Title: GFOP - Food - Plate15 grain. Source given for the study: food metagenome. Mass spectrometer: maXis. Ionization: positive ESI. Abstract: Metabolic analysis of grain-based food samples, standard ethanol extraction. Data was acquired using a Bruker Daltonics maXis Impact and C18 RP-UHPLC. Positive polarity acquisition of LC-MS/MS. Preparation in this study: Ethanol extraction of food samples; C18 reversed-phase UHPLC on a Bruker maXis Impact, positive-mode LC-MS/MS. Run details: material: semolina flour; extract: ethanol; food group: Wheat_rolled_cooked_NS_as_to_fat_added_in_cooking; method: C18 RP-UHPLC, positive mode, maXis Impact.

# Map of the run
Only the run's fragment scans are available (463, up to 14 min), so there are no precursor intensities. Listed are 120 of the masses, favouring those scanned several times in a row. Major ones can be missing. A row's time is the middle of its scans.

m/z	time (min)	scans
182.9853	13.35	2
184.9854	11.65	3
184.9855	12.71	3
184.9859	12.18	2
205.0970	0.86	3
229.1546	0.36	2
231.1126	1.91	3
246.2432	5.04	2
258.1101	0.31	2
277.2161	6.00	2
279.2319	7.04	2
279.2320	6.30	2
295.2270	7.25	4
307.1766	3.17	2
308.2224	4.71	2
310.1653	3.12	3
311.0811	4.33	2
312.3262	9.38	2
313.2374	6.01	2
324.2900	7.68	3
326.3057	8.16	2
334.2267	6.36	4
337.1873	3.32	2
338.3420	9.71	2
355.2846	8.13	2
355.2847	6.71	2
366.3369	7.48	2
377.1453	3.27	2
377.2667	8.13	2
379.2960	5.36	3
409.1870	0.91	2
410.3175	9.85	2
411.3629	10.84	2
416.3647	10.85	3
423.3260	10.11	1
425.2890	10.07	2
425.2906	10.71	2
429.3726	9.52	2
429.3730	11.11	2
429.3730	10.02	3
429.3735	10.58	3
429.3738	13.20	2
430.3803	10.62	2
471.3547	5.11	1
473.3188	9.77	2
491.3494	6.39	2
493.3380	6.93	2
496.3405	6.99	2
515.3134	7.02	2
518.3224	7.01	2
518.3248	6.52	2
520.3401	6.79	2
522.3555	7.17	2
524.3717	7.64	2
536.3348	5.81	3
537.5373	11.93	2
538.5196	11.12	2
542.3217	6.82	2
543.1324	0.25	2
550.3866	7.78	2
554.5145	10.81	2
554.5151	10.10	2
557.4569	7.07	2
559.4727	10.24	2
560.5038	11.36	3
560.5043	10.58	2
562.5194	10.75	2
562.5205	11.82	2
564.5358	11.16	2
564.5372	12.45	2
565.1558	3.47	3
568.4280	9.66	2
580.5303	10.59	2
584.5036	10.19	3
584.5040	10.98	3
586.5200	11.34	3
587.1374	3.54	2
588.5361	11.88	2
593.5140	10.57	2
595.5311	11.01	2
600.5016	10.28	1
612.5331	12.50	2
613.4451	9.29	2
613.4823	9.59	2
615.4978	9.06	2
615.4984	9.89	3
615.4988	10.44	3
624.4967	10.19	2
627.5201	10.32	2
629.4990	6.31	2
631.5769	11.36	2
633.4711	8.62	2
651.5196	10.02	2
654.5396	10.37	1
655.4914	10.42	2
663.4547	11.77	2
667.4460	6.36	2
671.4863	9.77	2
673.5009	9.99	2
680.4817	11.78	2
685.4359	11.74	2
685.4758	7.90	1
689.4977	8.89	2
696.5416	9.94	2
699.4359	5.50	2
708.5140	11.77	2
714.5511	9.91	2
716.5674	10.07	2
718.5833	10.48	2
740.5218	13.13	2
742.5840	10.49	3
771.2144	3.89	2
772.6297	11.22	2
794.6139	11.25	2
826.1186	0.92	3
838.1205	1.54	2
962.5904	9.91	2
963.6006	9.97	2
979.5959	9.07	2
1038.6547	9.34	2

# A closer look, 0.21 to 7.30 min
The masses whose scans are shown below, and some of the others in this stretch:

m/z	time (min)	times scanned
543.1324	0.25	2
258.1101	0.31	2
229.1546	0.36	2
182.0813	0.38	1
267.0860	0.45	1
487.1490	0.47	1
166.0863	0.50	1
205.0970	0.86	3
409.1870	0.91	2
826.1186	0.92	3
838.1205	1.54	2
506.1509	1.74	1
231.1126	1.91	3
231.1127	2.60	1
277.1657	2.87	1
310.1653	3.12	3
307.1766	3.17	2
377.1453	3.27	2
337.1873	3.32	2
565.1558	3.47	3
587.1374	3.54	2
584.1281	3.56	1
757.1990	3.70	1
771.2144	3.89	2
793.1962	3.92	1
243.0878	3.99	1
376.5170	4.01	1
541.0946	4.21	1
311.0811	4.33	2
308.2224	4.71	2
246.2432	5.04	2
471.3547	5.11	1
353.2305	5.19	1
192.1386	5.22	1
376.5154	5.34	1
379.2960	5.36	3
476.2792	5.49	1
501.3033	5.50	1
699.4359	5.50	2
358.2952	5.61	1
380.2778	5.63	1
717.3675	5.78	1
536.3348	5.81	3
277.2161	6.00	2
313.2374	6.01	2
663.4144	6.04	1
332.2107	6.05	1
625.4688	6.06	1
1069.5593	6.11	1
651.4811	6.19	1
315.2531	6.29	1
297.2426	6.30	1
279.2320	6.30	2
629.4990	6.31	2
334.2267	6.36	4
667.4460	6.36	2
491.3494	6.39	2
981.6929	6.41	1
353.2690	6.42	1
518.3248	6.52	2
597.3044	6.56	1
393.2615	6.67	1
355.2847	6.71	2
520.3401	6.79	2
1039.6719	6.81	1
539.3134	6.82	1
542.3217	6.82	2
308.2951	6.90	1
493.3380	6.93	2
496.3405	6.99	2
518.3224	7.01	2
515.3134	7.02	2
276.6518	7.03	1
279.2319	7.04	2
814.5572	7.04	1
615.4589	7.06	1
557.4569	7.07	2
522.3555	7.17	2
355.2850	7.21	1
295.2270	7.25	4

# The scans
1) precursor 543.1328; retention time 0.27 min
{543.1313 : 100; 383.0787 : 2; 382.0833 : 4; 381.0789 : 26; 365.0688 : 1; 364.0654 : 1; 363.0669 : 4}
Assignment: Ion C21H28NaO15+, likely [M+Na]+ of C21H28O15; structure open. Estimated probability 0.95.

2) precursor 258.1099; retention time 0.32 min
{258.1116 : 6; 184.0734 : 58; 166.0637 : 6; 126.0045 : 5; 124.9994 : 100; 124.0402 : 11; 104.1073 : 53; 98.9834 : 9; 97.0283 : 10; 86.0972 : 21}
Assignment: Level 2: Glycero-3-phosphocholine | C8H20NO6P | [M+H]+ | C[N+](C)(C)CCOP(=O)([O-])OCC(O)CO The isomer LPE O-3:0 (CCCOCC(O)COP(=O)(O)OCCN) fits about as well.

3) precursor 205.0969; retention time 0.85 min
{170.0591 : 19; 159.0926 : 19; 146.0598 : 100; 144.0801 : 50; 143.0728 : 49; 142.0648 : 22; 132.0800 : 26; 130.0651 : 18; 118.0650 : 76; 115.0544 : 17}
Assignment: [M+H]+ of Tryptophan (C11H12N2O2); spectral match. C(=O)(O)C(N)Cc1c[nH]c2ccccc12

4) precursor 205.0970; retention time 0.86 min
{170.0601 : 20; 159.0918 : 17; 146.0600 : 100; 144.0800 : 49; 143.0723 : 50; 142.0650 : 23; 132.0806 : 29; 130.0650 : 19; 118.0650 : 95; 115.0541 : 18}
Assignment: C11H12N2O2, seen as [M+H]+. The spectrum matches Tryptophan, NC(Cc1c[nH]c2ccccc12)C(=O)O (MSI level 2). Compound class: Organoheterocyclic compounds > Indoles and derivatives.

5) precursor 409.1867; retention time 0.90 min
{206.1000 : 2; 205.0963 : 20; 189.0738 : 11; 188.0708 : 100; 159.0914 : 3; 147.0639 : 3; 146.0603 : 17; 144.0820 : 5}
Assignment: Elutes with scan 3, and together they fit one molecule, C11H12N2O2, as [M+H]+ there and [2M+H]+ here. So this ion is probably C22H25N4O4+.

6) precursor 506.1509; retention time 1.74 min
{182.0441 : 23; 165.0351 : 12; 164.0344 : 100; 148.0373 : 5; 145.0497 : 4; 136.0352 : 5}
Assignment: [M+H]+ of C20H27NO14; probably DIBOA + O-Hex-Hex, O=C1C(OC2OC(CO)C(OC3OC(CO)C(O)C(O)C3O)C(O)C2O)Oc2ccccc2N1O or a near isomer. Estimated probability 0.90.
Possible structures for C20H27NO14 [M+H]+ (probability):
- DIBOA + O-Hex-Hex, O=C1C(OC2OC(CO)C(OC3OC(CO)C(O)C(O)C3O)C(O)C2O)Oc2ccccc2N1O: 0.18
- O=C1C(OC2OC(COC3OC(CO)C(O)C(O)C3O)C(O)C(O)C2O)Oc2ccccc2N1O (in silico): 0.04
- other: 0.78

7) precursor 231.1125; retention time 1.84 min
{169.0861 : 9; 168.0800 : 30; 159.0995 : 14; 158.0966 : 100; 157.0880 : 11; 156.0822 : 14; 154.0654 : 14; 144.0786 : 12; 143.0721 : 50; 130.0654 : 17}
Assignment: [M+H]+, C13H14N2O2, CC1NC(C(=O)O)Cc2c1[nH]c1ccccc21, Tetrahydroharman-3-carboxylic acid [level 2]

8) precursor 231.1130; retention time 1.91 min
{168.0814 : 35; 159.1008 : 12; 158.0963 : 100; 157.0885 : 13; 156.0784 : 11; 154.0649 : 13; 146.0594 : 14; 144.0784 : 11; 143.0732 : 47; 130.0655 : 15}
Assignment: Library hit: Tetrahydroharman-3-carboxylic acid; C13H14N2O2; [M+H]+; CC1NC(C(=O)O)Cc2c1[nH]c1ccccc21.

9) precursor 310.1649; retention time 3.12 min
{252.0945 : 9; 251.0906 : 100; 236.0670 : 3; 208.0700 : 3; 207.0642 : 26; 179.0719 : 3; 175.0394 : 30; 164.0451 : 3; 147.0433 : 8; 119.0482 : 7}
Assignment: C16H24NO5, seen as [M]+. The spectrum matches Sinapine, COc1cc(C=CC(=O)OCC[N+](C)(C)C)cc(OC)c1O (MSI level 2). Class: Cinnamic acids and derivatives.

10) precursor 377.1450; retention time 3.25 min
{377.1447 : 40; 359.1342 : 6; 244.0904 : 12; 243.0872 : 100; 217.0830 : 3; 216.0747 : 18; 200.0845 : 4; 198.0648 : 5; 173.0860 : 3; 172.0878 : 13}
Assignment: [M+H]+, C17H20N4O6, OC(CO)C(O)C(O)Cn1c2nc(=O)[nH]c(=O)c-2nc2cc(C)c(C)cc21, Riboflavin [level 2]. Class: Organoheterocyclic compounds > Pteridines and derivatives.

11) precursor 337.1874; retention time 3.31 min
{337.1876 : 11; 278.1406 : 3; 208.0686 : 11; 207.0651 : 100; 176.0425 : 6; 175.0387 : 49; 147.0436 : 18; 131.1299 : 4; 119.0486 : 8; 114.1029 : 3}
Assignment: Tentatively Sinapoylagmatine, COc1cc(C=CC(=O)NCCCCN=C(N)N)cc(OC)c1O (C16H24N4O4, [M+H]+). Estimated probability 0.66. Likely class: Cinnamic acids and derivatives.
Possible structures for C16H24N4O4 [M+H]+ (probability):
- Sinapoylagmatine, COc1cc(C=CC(=O)NCCCCN=C(N)N)cc(OC)c1O: 0.66
- other: 0.34

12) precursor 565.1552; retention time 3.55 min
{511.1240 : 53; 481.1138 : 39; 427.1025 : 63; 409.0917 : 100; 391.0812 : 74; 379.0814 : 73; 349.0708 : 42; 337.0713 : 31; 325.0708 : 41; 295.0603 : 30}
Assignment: The ion is C26H29O14+. Estimated probability 1.00. Likely class: Flavonoids.

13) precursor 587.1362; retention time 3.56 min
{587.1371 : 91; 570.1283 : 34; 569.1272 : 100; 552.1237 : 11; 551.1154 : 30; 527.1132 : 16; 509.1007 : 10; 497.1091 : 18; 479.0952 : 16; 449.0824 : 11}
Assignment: Tentatively Schaftoside, O=c1cc(-c2ccc(O)cc2)oc2c(C3OCC(O)C(O)C3O)c(O)c(C3OC(CO)C(O)C(O)C3O)c(O)c12 (C26H28O14, [M+Na]+). Estimated probability 0.59. Likely class: Flavonoids.
Possible structures for C26H28O14 [M+Na]+ (probability):
- Schaftoside, O=c1cc(-c2ccc(O)cc2)oc2c(C3OCC(O)C(O)C3O)c(O)c(C3OC(CO)C(O)C(O)C3O)c(O)c12: 0.59
- Isoschaftoside, O=c1cc(-c2ccc(O)cc2)oc2c(C3OC(CO)C(O)C(O)C3O)c(O)c(C3OCC(O)C(O)C3O)c(O)c12: 0.11
- COc1ccc(-c2cc(=O)c3c(O)c(C4OCC(O)C(O)C4O)c(O)c(C4OCC(O)C(O)C4O)c3o2)cc1O: 0.03
- other: 0.27

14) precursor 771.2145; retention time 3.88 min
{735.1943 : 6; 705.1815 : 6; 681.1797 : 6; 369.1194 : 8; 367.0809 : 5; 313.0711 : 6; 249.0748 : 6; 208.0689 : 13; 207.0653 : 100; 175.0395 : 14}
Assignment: The ion is C37H39O18+. Estimated probability 1.00.

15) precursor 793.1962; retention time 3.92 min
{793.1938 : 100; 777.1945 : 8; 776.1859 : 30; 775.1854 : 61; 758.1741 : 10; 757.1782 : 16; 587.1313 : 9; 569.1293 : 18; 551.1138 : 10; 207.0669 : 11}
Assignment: Tentatively COc1cc(C=CC(=O)OC2C(c3c(O)c(C4OC(CO)C(O)C(O)C4O)c4oc(-c5ccc(O)cc5)cc(=O)c4c3O)OCC(O)C2O)cc(OC)c1O or a related isomer (C37H38O18, [M+Na]+). Estimated probability 0.52. Likely class: Flavonoids.

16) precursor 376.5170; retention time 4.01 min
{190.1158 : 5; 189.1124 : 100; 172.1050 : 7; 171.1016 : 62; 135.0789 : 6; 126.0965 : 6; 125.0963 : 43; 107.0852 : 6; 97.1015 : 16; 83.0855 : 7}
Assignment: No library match. No confident formula. By mass alone: 171.1016 C9H15O3+, 125.0963 C8H13O+, 107.0852 C8H11+, 97.1015 C7H13+, 83.0855 C6H11+.

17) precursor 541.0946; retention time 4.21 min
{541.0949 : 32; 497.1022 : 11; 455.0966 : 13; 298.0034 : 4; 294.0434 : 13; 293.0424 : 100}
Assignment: [M+Na]+ of C24H22O13; probably O=C(O)CC(=O)OCC1OC(Oc2cc(O)c3c(=O)cc(-c4ccc(O)cc4)oc3c2)C(O)C(O)C1O or a near isomer. Estimated probability 0.83.
Possible structures for C24H22O13 [M+Na]+ (probability):
- O=C(O)CC(=O)OCC1OC(Oc2cc(O)c3c(=O)cc(-c4ccc(O)cc4)oc3c2)C(O)C(O)C1O: 0.16
- Malonylgenistin, O=C(O)CC(=O)OCC1OC(Oc2cc(O)c3c(=O)c(-c4ccc(O)cc4)coc3c2)C(O)C(O)C1O: 0.06
- other: 0.78

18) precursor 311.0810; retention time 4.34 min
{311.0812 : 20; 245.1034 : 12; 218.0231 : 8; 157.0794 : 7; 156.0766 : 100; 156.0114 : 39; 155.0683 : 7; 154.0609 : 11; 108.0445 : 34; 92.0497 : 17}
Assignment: [M+H]+ of C12H14N4O4S, probably Sulfadimethoxine, COc1cc(NS(=O)(=O)c2ccc(N)cc2)nc(OC)n1. Estimated probability 0.79. Likely class: Benzene and substituted derivatives.
Possible structures for C12H14N4O4S [M+H]+ (probability):
- Sulfadimethoxine, COc1cc(NS(=O)(=O)c2ccc(N)cc2)nc(OC)n1: 0.79
- sulphamoprine, COc1cc(OC)nc(NS(=O)(=O)c2ccc(N)cc2)n1: 0.09
- Sulfadoxine, COc1ncnc(NS(=O)(=O)c2ccc(N)cc2)c1OC: 0.05
- other: 0.07

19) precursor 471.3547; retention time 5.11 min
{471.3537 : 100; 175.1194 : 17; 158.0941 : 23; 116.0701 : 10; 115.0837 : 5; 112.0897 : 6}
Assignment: Ion formula probably C24H47N4O5+. Estimated probability 0.72. Likely class: Carboxylic acids and derivatives.

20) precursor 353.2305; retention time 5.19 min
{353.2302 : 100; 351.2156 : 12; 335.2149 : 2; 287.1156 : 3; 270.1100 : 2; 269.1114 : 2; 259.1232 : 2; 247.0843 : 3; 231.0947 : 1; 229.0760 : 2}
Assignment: Ion formula probably C18H34NaO5+.

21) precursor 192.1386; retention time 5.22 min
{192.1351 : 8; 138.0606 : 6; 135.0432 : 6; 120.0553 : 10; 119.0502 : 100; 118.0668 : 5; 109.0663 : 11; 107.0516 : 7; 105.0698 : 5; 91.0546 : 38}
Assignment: Ion formula probably C12H18NO+. This spectrum alone may not be enough to confirm it.

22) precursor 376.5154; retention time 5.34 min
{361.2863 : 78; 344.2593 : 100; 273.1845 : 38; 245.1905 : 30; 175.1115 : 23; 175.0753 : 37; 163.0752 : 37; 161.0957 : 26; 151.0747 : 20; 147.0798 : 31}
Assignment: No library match. No confident formula.

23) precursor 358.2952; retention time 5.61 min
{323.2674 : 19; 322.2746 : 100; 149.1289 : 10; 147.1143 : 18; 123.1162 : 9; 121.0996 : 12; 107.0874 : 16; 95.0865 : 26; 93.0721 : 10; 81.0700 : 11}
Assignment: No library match. Candidate ion formulas, none certain: C20H40NO4+, score 0.84. Top candidate: [M+H]+ of C20H39NO4. Precursor loses 2 H2O to 322.2746. By mass alone: 123.1162 C9H15+, 81.0700 C6H9+.

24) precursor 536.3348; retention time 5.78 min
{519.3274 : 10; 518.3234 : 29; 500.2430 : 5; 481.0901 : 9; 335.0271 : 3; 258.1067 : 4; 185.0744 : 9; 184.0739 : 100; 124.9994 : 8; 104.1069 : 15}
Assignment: Ion C26H51NO8P+, likely [M+H]+ of C26H50NO8P; structure open. Estimated probability 0.79.

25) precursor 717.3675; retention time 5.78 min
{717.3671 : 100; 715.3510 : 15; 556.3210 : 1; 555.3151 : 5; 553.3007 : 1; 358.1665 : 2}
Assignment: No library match. Candidate ion formulas, none certain: C30H57N2O17+, score 0.21; C39H57O10S+, score 0.13. Precursor loses C6H10O5 to 555.3151.

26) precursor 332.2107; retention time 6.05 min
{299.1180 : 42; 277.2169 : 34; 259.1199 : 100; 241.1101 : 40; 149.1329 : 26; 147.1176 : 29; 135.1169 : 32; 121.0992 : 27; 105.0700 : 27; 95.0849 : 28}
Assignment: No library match. No confident formula. By mass alone: 149.1329 C11H17+, 135.1169 C10H15+, 105.0700 C8H9+, 95.0849 C7H11+.

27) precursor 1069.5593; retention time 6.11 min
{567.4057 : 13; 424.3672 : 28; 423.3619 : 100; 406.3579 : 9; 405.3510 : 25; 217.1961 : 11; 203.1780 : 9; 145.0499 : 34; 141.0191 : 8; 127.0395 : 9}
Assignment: [M+H]+ of C54H84O21; probably Soyasaponin bg, CC1=C(O)C(=O)CC(OC2CC(C)(C)CC3C4=CCC5C6(C)CCC(OC7OC(C(=O)O)C(O)C(O)C7OC7OC(CO)C(O)C(O)C7OC7OC(C)C(O)C(O)C7O)C(C)(CO)C6CCC5(C)C4(C)CCC23C)O1 or a near isomer. Estimated probability 0.71.

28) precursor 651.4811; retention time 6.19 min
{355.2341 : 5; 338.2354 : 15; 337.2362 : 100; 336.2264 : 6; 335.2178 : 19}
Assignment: Ion formula probably C36H68NaO8+. Another ion of the same compound would help confirm this. Estimated probability 0.59.

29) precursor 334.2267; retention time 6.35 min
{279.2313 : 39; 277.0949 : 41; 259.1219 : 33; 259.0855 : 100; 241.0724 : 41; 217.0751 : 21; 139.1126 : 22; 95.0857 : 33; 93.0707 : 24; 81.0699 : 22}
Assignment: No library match. No confident formula. By mass alone: 95.0857 C7H11+, 81.0699 C6H9+.

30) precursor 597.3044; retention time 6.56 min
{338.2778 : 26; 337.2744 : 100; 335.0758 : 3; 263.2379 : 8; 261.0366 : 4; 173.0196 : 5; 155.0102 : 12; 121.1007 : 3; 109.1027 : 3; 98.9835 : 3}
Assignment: A weak lead: LPI 18:2, C27H49O12P, [M+H]+. Estimated probability 0.67.

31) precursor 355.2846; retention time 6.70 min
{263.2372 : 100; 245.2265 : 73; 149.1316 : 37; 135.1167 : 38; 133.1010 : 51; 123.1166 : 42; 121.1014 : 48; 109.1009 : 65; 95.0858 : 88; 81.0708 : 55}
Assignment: Ion C21H39O4+, likely [M+H]+ of C21H38O4; structure open. Estimated probability 0.94.

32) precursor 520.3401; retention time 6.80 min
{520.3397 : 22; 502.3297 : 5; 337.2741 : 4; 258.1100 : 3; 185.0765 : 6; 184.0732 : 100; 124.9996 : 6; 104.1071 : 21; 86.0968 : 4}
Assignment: Lipid: LPC 18:2 (C26H50NO7P, [M+H]+).

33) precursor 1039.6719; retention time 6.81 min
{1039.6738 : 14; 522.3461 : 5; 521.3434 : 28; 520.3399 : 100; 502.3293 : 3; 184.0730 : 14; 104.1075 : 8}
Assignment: Comes out with scan 32, and the two masses fit one molecule, C26H50NO7P, as [M+H]+ there and [2M+H]+ here. That would make the ion C52H101N2O14P2+.

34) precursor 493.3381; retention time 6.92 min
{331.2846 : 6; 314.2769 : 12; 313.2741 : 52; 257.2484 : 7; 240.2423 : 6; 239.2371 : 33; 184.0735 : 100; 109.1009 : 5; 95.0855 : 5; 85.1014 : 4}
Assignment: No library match. No confident formula. Precursor loses C6H12O6 to 313.2741. By mass alone: 109.1009 C8H13+.

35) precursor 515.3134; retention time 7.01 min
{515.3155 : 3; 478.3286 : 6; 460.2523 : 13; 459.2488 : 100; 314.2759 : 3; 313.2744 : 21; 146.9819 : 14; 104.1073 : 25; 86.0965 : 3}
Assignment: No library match. No confident formula. Precursor loses C4H8 to 459.2488. By mass alone: 104.1073 C5H14NO+. Often a marker: 104.1073 (choline); isomers are possible.

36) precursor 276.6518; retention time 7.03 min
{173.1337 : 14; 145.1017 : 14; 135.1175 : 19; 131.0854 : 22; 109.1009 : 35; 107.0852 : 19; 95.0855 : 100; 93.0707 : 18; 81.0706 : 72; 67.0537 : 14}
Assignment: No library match. No confident formula. By mass alone: 67.0537 C5H7+.

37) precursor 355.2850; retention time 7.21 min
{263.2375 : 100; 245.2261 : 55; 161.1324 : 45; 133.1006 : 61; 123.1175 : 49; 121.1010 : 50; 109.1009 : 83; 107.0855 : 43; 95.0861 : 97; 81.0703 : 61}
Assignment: Ion C21H39O4+, likely [M+H]+ of C21H38O4; structure open. Estimated probability 0.96.

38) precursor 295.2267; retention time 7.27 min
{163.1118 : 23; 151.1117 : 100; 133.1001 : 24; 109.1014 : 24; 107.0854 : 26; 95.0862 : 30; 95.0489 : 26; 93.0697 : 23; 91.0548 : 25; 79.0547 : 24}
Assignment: A weak lead: FA 18:3;O, C18H30O3, [M+H]+. Estimated probability 0.69.

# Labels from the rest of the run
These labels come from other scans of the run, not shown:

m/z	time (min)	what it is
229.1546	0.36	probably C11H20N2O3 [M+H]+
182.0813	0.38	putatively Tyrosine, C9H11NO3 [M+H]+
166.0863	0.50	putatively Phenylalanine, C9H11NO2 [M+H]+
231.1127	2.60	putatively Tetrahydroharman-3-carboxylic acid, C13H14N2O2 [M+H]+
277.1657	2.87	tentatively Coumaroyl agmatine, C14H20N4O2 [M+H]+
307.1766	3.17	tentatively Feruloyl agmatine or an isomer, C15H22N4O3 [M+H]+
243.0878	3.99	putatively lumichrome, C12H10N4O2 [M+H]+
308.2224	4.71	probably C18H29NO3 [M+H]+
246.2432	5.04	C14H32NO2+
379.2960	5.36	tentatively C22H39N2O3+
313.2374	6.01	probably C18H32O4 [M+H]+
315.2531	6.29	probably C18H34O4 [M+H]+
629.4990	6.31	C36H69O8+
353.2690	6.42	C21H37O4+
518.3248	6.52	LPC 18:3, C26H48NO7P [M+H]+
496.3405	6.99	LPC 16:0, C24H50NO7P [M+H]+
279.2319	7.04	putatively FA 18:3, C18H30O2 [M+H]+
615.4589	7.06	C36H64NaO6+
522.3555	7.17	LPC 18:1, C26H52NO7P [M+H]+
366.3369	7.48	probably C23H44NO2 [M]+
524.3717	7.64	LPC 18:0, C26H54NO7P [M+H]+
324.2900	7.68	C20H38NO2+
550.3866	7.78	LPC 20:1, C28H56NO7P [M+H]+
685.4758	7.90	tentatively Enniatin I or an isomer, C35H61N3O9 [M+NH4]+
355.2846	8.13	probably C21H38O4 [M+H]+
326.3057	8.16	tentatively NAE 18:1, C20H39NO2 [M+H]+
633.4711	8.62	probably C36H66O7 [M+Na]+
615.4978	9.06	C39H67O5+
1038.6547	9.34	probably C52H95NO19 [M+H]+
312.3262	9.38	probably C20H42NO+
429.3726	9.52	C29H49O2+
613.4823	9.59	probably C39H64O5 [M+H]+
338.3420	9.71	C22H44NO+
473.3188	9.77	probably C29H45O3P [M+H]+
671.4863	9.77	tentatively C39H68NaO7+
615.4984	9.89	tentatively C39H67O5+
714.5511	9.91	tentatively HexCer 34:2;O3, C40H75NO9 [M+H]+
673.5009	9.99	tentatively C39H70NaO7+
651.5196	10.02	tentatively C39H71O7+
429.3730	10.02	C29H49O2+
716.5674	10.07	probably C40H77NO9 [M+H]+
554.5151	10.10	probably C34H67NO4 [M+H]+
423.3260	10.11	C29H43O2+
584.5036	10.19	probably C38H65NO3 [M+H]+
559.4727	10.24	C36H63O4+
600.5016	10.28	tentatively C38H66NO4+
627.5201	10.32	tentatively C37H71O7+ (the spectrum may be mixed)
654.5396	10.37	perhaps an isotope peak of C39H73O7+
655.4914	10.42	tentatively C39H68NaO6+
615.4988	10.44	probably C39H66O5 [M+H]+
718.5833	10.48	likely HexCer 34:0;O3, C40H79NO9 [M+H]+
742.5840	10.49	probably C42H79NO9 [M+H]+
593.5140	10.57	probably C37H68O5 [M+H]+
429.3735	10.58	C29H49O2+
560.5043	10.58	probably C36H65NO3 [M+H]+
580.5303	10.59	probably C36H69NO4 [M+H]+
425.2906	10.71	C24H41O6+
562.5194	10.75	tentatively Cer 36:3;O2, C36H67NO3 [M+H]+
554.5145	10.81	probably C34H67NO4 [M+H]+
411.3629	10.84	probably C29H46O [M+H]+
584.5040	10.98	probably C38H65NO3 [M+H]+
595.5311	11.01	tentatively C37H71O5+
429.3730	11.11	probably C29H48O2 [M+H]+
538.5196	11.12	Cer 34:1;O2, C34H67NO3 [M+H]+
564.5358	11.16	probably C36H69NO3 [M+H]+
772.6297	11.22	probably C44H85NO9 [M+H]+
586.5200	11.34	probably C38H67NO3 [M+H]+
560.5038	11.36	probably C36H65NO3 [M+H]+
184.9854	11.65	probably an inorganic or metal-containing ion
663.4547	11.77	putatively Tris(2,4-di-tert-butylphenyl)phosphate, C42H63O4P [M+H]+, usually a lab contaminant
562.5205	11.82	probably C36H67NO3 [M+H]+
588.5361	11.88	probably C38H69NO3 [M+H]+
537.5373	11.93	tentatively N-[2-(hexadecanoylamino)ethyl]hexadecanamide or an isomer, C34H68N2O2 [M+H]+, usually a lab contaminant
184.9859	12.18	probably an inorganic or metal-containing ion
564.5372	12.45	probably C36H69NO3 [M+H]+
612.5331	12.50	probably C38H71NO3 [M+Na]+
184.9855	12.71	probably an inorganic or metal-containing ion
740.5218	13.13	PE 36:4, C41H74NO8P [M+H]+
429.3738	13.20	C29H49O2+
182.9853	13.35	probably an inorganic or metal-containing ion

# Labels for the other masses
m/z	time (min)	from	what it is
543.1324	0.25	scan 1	probably C21H28O15 [M+Na]+
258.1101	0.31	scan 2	putatively Glycero-3-phosphocholine or an isomer, C8H20NO6P [M+H]+
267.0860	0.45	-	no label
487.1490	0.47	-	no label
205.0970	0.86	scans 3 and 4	putatively Tryptophan, C11H12N2O2 [M+H]+
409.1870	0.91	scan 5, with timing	probably [2M+H]+ of the molecule that gives 205.0970 (putatively Tryptophan)
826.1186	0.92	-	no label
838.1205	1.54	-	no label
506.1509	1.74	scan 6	likely DIBOA + O-Hex-Hex or an isomer, C20H27NO14 [M+H]+
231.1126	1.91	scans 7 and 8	putatively Tetrahydroharman-3-carboxylic acid, C13H14N2O2 [M+H]+
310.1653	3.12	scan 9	putatively Sinapine, C16H24NO5 [M]+
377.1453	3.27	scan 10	putatively Riboflavin, C17H20N4O6 [M+H]+
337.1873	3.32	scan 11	tentatively Sinapoylagmatine, C16H24N4O4 [M+H]+
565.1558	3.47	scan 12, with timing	probably [M+H]+ of the molecule that gives 587.1374 (tentatively Schaftoside)
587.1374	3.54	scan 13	tentatively Schaftoside, C26H28O14 [M+Na]+
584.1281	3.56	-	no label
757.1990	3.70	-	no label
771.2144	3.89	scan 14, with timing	probably [M+H]+ of the molecule that gives 793.1962 (C37H38O18)
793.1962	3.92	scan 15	tentatively COc1cc(C=CC(=O)OC2C(c3c(O)c(C4OC(CO)C(O)C(O)C4O)c4oc(-c5ccc(O)cc5)cc(=O)c4c3O)OCC(O)C2O)cc(OC)c1O or an isomer, C37H38O18 [M+Na]+
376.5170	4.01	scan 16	no label
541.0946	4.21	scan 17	likely O=C(O)CC(=O)OCC1OC(Oc2cc(O)c3c(=O)cc(-c4ccc(O)cc4)oc3c2)C(O)C(O)C1O or an isomer, C24H22O13 [M+Na]+
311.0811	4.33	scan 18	likely Sulfadimethoxine, C12H14N4O4S [M+H]+, often an added standard
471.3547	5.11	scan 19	tentatively C24H47N4O5+
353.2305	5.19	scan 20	tentatively C18H34NaO5+
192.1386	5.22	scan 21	tentatively C12H18NO+
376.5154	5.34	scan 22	no label
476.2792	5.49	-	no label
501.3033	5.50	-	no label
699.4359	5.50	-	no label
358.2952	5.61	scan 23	no label
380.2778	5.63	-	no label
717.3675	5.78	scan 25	no label
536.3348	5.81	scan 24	probably C26H50NO8P [M+H]+
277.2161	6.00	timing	probably [M+H-2H2O]+ of the molecule that gives 313.2374 (C18H32O4)
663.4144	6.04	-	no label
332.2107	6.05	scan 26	no label
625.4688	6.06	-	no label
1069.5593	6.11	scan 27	likely Soyasaponin bg or an isomer, C54H84O21 [M+H]+
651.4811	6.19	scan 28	tentatively C36H68NaO8+
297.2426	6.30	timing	probably [M+H-H2O]+ of the molecule that gives 315.2531 (C18H34O4)
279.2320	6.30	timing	probably [M+H-2H2O]+ of the molecule that gives 315.2531 (C18H34O4)
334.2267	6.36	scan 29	no label
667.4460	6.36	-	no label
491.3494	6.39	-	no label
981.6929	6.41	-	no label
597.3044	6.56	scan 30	tentatively LPI 18:2, C27H49O12P [M+H]+
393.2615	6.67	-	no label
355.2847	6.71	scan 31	probably C21H38O4 [M+H]+
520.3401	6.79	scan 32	LPC 18:2, C26H50NO7P [M+H]+
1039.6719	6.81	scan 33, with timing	probably [2M+H]+ of the molecule that gives 520.3401 (LPC 18:2)
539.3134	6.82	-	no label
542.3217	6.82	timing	probably [M+Na]+ of the molecule that gives 520.3401 (LPC 18:2)
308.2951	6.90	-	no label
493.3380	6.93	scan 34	no label
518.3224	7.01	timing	probably [M+Na]+ of the molecule that gives 496.3405 (LPC 16:0)
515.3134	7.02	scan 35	no label
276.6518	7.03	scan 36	no label
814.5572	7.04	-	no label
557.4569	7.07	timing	probably [2M+H]+ of the molecule that gives 279.2319 (putatively FA 18:3)
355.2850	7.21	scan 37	probably C21H38O4 [M+H]+
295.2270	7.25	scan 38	tentatively FA 18:3;O, C18H30O3 [M+H]+
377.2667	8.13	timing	probably [M+Na]+ of the molecule that gives 355.2846 (C21H38O4)
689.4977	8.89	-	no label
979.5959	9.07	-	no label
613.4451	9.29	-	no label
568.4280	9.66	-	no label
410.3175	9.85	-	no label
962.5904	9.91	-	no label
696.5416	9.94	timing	probably [M+H-H2O]+ of the molecule that gives 714.5511 (tentatively HexCer 34:2;O3)
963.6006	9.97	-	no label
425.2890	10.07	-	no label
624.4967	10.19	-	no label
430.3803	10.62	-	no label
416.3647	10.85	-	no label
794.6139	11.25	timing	probably [M+Na]+ of the molecule that gives 772.6297 (C44H85NO9)
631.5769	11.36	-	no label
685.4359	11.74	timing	probably [M+Na]+ of the molecule that gives 663.4547 (putatively Tris(2,4-di-tert-butylphenyl)phosphate), usually a lab contaminant
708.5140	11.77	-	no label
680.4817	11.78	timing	probably [M+NH4]+ of the molecule that gives 663.4547 (putatively Tris(2,4-di-tert-butylphenyl)phosphate), usually a lab contaminant

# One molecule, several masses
- At 0.86 min, 2 masses probably come from one molecule, putatively Tryptophan (C11H12N2O2): 205.0970 [M+H]+ and 409.1870 [2M+H]+.
- At 3.54 min, 2 masses probably come from one molecule, tentatively Schaftoside (C26H28O14): 587.1374 [M+Na]+ and 565.1558 [M+H]+.
- At 3.92 min, 2 masses probably come from one molecule, tentatively COc1cc(C=CC(=O)OC2C(c3c(O)c(C4OC(CO)C(O)C(O)C4O)c4oc(-c5ccc(O)cc5)cc(=O)c4c3O)OCC(O)C2O)cc(OC)c1O or an isomer (C37H38O18): 793.1962 [M+Na]+ and 771.2144 [M+H]+.
- At 6.01 min, 2 masses probably come from one molecule, C18H32O4: 313.2374 [M+H]+ and 277.2161 [M+H-2H2O]+.
- At 6.29 min, 3 masses probably come from one molecule, C18H34O4: 315.2531 [M+H]+, 297.2426 [M+H-H2O]+ and 279.2320 [M+H-2H2O]+.
- At 6.79 min, 3 masses probably come from one molecule, LPC 18:2 (C26H50NO7P): 520.3401 [M+H]+, 542.3217 [M+Na]+ and 1039.6719 [2M+H]+.
- At 6.99 min, 2 masses probably come from one molecule, LPC 16:0 (C24H50NO7P): 496.3405 [M+H]+ and 518.3224 [M+Na]+.
- At 7.04 min, 2 masses probably come from one molecule, putatively FA 18:3 (C18H30O2): 279.2319 [M+H]+ and 557.4569 [2M+H]+.
- At 8.13 min, 2 masses probably come from one molecule, C21H38O4: 355.2846 [M+H]+ and 377.2667 [M+Na]+.
- At 9.91 min, 2 masses probably come from one molecule, tentatively HexCer 34:2;O3 (C40H75NO9): 714.5511 [M+H]+ and 696.5416 [M+H-H2O]+.
- At 11.22 min, 2 masses probably come from one molecule, C44H85NO9: 772.6297 [M+H]+ and 794.6139 [M+Na]+.
- At 11.77 min, 3 masses probably come from one molecule, putatively Tris(2,4-di-tert-butylphenyl)phosphate (C42H63O4P), usually a lab contaminant: 663.4547 [M+H]+, 685.4359 [M+Na]+ and 680.4817 [M+NH4]+.